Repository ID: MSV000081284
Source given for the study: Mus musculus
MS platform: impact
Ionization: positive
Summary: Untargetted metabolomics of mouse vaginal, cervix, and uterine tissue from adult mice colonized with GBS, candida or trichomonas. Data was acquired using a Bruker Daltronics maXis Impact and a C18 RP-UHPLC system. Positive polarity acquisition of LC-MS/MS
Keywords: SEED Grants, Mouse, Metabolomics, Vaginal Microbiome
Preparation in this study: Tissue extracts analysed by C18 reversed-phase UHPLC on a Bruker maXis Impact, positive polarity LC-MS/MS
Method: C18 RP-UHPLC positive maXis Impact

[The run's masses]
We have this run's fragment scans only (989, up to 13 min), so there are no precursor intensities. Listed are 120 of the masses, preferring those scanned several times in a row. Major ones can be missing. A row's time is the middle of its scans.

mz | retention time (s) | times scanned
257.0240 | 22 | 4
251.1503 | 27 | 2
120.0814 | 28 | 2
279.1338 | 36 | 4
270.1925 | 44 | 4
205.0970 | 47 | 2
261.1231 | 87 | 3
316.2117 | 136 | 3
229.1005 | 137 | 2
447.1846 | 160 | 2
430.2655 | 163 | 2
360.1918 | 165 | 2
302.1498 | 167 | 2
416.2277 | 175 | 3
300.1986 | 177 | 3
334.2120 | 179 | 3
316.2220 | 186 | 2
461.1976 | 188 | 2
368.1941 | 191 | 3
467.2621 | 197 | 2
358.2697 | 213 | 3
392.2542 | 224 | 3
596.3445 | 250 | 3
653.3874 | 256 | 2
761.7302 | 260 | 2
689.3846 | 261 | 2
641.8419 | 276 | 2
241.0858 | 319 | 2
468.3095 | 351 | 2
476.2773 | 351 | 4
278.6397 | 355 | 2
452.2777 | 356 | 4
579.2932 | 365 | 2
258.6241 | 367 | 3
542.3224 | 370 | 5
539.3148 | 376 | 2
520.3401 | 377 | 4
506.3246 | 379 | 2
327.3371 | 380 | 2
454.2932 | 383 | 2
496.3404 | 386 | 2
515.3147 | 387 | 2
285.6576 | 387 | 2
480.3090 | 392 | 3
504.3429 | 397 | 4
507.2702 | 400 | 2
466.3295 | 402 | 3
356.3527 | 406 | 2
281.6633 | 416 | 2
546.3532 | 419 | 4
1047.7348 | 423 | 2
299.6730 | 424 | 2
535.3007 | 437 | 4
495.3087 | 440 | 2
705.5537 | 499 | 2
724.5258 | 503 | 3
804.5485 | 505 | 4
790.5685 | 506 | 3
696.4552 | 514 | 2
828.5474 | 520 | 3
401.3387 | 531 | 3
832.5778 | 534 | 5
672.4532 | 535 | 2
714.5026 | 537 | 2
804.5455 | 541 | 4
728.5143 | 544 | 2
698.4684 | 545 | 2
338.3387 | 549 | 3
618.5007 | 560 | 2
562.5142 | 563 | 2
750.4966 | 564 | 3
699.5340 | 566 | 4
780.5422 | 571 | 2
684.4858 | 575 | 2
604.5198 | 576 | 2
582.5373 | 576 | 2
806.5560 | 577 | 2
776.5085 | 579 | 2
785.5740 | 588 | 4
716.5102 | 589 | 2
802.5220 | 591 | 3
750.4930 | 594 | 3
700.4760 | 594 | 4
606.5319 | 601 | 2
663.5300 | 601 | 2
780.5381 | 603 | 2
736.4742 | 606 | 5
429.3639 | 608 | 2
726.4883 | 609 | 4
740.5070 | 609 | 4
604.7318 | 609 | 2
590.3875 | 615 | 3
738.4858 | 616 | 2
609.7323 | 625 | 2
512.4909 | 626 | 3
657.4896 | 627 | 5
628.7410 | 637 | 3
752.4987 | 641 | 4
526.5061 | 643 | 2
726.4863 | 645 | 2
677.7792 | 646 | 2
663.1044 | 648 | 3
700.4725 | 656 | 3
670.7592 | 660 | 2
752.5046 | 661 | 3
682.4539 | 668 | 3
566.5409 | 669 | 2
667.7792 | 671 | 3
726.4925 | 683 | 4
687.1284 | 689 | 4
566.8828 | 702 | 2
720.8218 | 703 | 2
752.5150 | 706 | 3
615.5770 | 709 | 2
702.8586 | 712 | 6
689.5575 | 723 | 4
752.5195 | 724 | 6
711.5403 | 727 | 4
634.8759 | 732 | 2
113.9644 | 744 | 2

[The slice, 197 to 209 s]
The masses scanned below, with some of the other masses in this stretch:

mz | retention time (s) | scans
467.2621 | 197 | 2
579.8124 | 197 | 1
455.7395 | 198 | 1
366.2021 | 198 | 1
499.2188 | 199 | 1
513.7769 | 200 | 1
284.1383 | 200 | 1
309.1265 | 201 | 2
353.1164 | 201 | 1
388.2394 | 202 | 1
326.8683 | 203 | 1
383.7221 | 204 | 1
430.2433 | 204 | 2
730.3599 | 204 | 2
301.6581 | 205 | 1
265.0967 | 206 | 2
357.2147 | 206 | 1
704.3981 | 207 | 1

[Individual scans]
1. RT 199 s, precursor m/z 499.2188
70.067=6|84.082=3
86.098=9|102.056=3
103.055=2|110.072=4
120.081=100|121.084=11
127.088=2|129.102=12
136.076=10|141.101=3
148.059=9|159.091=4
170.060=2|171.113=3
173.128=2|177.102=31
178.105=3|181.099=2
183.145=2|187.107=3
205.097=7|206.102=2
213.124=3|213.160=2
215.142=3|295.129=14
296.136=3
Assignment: Ion formula probably C25H31N4O7+.
Peak assignments: 110.072 = C5H8N3+; 120.081 = C8H10N+; 129.102 = C6H13N2O+; 136.076 = C8H10NO+; 177.102 = C10H13N2O+; 205.097 = C11H13N2O2+; 295.129 = C14H19N2O5+

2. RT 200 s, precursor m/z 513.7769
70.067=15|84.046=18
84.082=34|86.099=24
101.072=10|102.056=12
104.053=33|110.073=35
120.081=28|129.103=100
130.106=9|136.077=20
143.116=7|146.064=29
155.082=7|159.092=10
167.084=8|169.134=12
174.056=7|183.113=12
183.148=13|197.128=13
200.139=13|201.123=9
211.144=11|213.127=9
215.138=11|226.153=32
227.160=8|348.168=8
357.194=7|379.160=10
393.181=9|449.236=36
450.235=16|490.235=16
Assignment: Fragments with one fitting formula: 159.092 C10H11N2+, 155.082 C7H11N2O2+, 136.077 C8H10NO+, 120.081 C8H10N+, 101.072 C4H9N2O+. Commonly read as 136.077 (tyrosine immonium), 120.081 (phenylalanine immonium), though other structures fit. No formula scored well. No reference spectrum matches.

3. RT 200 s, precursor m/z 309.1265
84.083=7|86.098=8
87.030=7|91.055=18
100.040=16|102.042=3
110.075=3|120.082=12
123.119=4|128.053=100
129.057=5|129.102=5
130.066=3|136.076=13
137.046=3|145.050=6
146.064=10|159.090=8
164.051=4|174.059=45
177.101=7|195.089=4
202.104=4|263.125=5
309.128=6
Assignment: Likely benzylpenilloic acid, CC1(C)SC(CNC(=O)Cc2ccccc2)NC1C(=O)O (C15H20N2O3S, [M+H]+).
Peak assignments: 91.055 = C7H7+ benzyl/tropylium; 100.040 = C4H6NO2+; 120.082 = C8H10N+ (loss of C7H11NO3S); 128.053 = C6H10NS+ (loss of C9H11NO3); 129.102 = C6H13N2O+ (loss of C9H8O2S); 136.076 = C8H10NO+ from *NC(=O)Cc1ccccc1; 146.064 = C6H12NOS+ (loss of C9H9NO2); 174.059 = C7H12NO2S+ from *CC1NC(C(=O)O)C(C)(C)S1; 309.128 = C15H21N2O3S+ (precursor)
Ranked candidates for C15H20N2O3S [M+H]+: benzylpenilloic acid, CC1(C)SC(CNC(=O)Cc2ccccc2)NC1C(=O)O: 77%; not listed: 23%

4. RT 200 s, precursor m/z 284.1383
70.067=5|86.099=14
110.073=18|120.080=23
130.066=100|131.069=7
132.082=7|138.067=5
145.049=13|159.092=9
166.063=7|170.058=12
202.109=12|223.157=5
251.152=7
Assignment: Fragments with one fitting formula: 159.092 C10H11N2+, 138.067 C6H8N3O+, 130.066 C9H8N+. Commonly read as 130.066 (indole methylene), though other structures fit. No formula scored well. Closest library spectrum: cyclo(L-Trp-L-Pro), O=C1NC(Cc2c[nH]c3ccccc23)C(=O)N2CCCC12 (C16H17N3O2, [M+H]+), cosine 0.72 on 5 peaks; too weak to name it.

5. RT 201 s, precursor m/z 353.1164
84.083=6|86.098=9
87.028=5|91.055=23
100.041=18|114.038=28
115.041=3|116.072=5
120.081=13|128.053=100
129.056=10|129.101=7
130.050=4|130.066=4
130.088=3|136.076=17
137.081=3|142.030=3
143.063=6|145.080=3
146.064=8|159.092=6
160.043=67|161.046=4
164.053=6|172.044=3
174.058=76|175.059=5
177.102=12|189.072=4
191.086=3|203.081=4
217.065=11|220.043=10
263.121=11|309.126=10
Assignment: [M+H]+ of C16H20N2O5S; best candidate, uncertain: Benzylpenicilloic acid, CC1(C)SC(C(NC(=O)Cc2ccccc2)C(=O)O)NC1C(=O)O. Likely class: Carboxylic acids and derivatives.
Peak assignments: 86.098 = C5H12N+; 91.055 = C7H7+; 114.038 = C5H8NS+; 116.072 = C5H10NO2+; 120.081 = C8H10N+; 128.053 = C6H10NS+; 130.050 = C5H8NO3+; 136.076 = C8H10NO+; 146.064 = C6H12NOS+; 159.092 = C10H11N2+ (loss of C6H10O5S); 160.043 = C6H10NO2S+ (loss of C10H11NO3); 164.053 = C9H10NS+ (loss of C7H11NO5); 174.058 = C7H12NO2S+ (loss of C9H9NO3); 177.102 = C10H13N2O+ (loss of C6H8O4S); 203.081 = C11H11N2O2+ (loss of C5H10O3S); 217.065 = C8H13N2O3S+ (loss of C8H8O2); 220.043 = C11H10NO2S+ (loss of C5H11NO3)
Ranked candidates for C16H20N2O5S [M+H]+: Benzylpenicilloic acid, CC1(C)SC(C(NC(=O)Cc2ccccc2)C(=O)O)NC1C(=O)O: 68%; CC1(C)C(C(=O)O)N2C(=O)C(NC(=O)Cc3ccccc3)C2[SH]1O: 7%; not listed: 25%

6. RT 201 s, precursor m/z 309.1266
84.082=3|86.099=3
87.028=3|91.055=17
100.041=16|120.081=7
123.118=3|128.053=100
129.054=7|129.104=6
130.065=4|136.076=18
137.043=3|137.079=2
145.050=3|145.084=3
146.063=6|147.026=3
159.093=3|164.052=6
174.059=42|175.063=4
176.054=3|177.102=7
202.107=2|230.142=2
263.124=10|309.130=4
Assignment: Likely benzylpenilloic acid, CC1(C)SC(CNC(=O)Cc2ccccc2)NC1C(=O)O (C15H20N2O3S, [M+H]+). Likely class: Carboxylic acids and derivatives.
Peak assignments: 91.055 = C7H7+ benzyl/tropylium; 120.081 = C8H10N+ (loss of C7H11NO3S); 128.053 = C6H10NS+ (loss of C9H11NO3); 129.104 = C6H13N2O+ (loss of C9H8O2S); 130.065 = C9H8N+ (loss of C6H13NO3S); 136.076 = C8H10NO+ from *NC(=O)Cc1ccccc1; 146.063 = C6H12NOS+ (loss of C9H9NO2); 174.059 = C7H12NO2S+ from *CC1NC(C(=O)O)C(C)(C)S1; 177.102 = C10H13N2O+ (loss of C5H8O2S); 309.130 = C15H21N2O3S+ (precursor)
Ranked candidates for C15H20N2O3S [M+H]+: benzylpenilloic acid, CC1(C)SC(CNC(=O)Cc2ccccc2)NC1C(=O)O: 77%; not listed: 23%

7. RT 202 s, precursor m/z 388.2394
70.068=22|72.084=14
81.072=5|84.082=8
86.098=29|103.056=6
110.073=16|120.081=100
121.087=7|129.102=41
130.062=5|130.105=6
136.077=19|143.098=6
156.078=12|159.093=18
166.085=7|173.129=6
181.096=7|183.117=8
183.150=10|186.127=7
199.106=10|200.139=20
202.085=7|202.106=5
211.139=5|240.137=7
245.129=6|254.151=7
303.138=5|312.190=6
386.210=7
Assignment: Fragments with one fitting formula: 173.129 C8H17N2O2+, 136.077 C8H10NO+, 120.081 C8H10N+. Commonly read as 136.077 (tyrosine immonium), 120.081 (phenylalanine immonium), though other structures fit. No formula scored well. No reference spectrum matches.

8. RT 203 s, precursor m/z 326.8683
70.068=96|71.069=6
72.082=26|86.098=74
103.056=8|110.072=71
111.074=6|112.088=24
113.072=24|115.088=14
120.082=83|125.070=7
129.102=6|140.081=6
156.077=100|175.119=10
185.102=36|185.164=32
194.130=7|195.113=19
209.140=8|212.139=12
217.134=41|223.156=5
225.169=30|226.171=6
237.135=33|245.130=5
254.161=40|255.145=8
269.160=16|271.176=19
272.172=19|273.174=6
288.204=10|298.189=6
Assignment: Fragments with one fitting formula: 120.082 C8H10N+, 113.072 C5H9N2O+. Commonly read as 120.082 (phenylalanine immonium), though other structures fit. No formula scored well. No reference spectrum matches.

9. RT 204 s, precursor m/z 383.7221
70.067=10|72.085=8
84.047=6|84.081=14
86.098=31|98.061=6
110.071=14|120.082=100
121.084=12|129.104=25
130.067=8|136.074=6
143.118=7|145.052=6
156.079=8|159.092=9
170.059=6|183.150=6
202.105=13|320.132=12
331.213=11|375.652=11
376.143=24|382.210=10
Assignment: Fragments with one fitting formula: 159.092 C10H11N2+, 120.082 C8H10N+, 110.071 C5H8N3+, 98.061 C5H8NO+, 84.081 C5H10N+. Commonly read as 120.082 (phenylalanine immonium), though other structures fit. No formula scored well. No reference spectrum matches.

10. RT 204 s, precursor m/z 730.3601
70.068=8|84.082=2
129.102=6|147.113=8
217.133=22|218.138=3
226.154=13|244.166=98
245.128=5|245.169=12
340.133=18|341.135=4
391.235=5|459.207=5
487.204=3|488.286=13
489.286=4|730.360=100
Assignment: Likely formula C35H51N7O8S ([M+H]+, ion C35H52N7O8S+). Likely class: Carboxylic acids and derivatives.
Peak assignments: 129.102 = C6H13N2O+; 147.113 = C6H15N2O2+; 217.133 = C13H17N2O+; 226.154 = C9H18N6O+•; 244.166 = C11H22N3O3+; 730.360 = C35H52N7O8S+ (precursor)

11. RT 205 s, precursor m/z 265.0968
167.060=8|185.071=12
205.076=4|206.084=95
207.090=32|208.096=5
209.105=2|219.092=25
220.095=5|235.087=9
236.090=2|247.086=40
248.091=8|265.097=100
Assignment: Likely Perlolyrine, OCc1ccc(-c2nccc3c2[nH]c2ccccc23)o1 (C16H12N2O2, [M+H]+).
Peak assignments: 167.060 = C11H7N2+ from *c1nccc2c1[nH]c1ccccc12; 185.071 = C11H9N2O+ (loss of C5H4O); 206.084 = C14H10N2+•; 219.092 = C15H11N2+ (loss of CH2O2); 235.087 = C15H11N2O+ (loss of CH2O); 247.086 = C16H11N2O+ (loss of H2O); 265.097 = C16H13N2O2+ (precursor)
Ranked candidates for C16H12N2O2 [M+H]+: Perlolyrine, OCc1ccc(-c2nccc3c2[nH]c2ccccc23)o1: 74%; not listed: 26%

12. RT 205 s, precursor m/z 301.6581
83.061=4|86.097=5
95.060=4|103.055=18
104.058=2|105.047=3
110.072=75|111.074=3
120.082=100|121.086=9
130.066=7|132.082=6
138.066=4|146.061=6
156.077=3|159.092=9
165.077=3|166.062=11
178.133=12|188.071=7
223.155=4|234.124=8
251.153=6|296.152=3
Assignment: Fragments with one fitting formula: 86.097 C5H12N+. No formula scored well. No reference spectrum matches.

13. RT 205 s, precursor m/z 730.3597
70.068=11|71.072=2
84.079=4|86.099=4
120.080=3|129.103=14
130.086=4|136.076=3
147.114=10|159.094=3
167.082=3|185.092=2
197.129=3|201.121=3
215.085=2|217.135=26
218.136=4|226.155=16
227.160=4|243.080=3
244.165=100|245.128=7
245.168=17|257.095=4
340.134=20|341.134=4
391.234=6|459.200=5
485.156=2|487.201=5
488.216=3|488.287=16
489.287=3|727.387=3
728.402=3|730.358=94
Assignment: Likely formula C35H51N7O8S ([M+H]+, ion C35H52N7O8S+). Likely class: Carboxylic acids and derivatives.
Peak assignments: 129.103 = C6H13N2O+; 147.114 = C6H15N2O2+; 217.135 = C13H17N2O+; 226.155 = C11H20N3O2+; 730.358 = C35H52N7O8S+ (precursor)

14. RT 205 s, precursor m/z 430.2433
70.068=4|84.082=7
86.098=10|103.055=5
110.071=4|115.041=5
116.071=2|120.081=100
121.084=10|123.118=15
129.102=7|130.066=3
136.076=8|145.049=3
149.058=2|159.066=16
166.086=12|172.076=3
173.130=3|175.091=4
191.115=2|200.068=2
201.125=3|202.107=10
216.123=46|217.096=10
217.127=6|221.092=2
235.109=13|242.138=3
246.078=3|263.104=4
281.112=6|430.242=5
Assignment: Likely COC(=O)CCC(=O)OCCN1C(C)(C)CC(OC(=O)CCC(=O)OC)CC1(C)C (C21H35NO8, [M+H]+). This scan alone may not settle the call.
Peak assignments: 103.055 = C8H7+; 120.081 = C8H10N+; 123.118 = C9H15+; 136.076 = C8H10NO+; 159.066 = C7H11O4+ from *CCOC(=O)CCC(=O)OC; 166.086 = C9H12NO2+; 430.242 = C21H36NO8+ (precursor)
Ranked candidates for C21H35NO8 [M+H]+: COC(=O)CCC(=O)OCCN1C(C)(C)CC(OC(=O)CCC(=O)OC)CC1(C)C: 73%; not listed: 27%

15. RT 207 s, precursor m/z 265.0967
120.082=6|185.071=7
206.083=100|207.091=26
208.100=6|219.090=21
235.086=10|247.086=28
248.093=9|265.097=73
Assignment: Ion formula probably C16H13N2O2+. The call may need more than this one scan.

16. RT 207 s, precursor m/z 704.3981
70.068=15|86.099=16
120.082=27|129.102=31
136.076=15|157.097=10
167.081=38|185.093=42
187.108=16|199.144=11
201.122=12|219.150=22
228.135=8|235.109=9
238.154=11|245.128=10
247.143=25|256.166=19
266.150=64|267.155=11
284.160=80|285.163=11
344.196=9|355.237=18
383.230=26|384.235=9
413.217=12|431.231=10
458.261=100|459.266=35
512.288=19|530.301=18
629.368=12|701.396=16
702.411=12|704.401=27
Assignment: Precursor loses C2H5NO2 to 629.368. Fragments with one fitting formula: 136.076 C8H10NO+, 120.082 C8H10N+. Commonly read as 136.076 (tyrosine immonium), 120.082 (phenylalanine immonium), though other structures fit. No formula scored well. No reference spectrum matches.

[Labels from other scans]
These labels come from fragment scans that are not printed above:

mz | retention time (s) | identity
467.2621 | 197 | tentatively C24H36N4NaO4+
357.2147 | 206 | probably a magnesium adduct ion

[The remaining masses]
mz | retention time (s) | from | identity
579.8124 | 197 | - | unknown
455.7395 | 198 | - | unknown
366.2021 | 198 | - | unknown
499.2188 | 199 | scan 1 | tentatively C25H31N4O7+
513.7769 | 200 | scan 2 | unknown
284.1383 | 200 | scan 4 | unknown
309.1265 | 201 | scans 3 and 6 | likely benzylpenilloic acid, C15H20N2O3S [M+H]+
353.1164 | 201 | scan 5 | tentatively Benzylpenicilloic acid, C16H20N2O5S [M+H]+
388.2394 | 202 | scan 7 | unknown
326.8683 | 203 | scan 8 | unknown
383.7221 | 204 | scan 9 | unknown
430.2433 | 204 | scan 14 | likely COC(=O)CCC(=O)OCCN1C(C)(C)CC(OC(=O)CCC(=O)OC)CC1(C)C, C21H35NO8 [M+H]+, usually a lab contaminant
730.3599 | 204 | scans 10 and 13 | probably C35H51N7O8S [M+H]+
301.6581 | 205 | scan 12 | unknown
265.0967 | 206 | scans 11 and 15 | likely Perlolyrine, C16H12N2O2 [M+H]+
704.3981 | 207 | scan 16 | unknown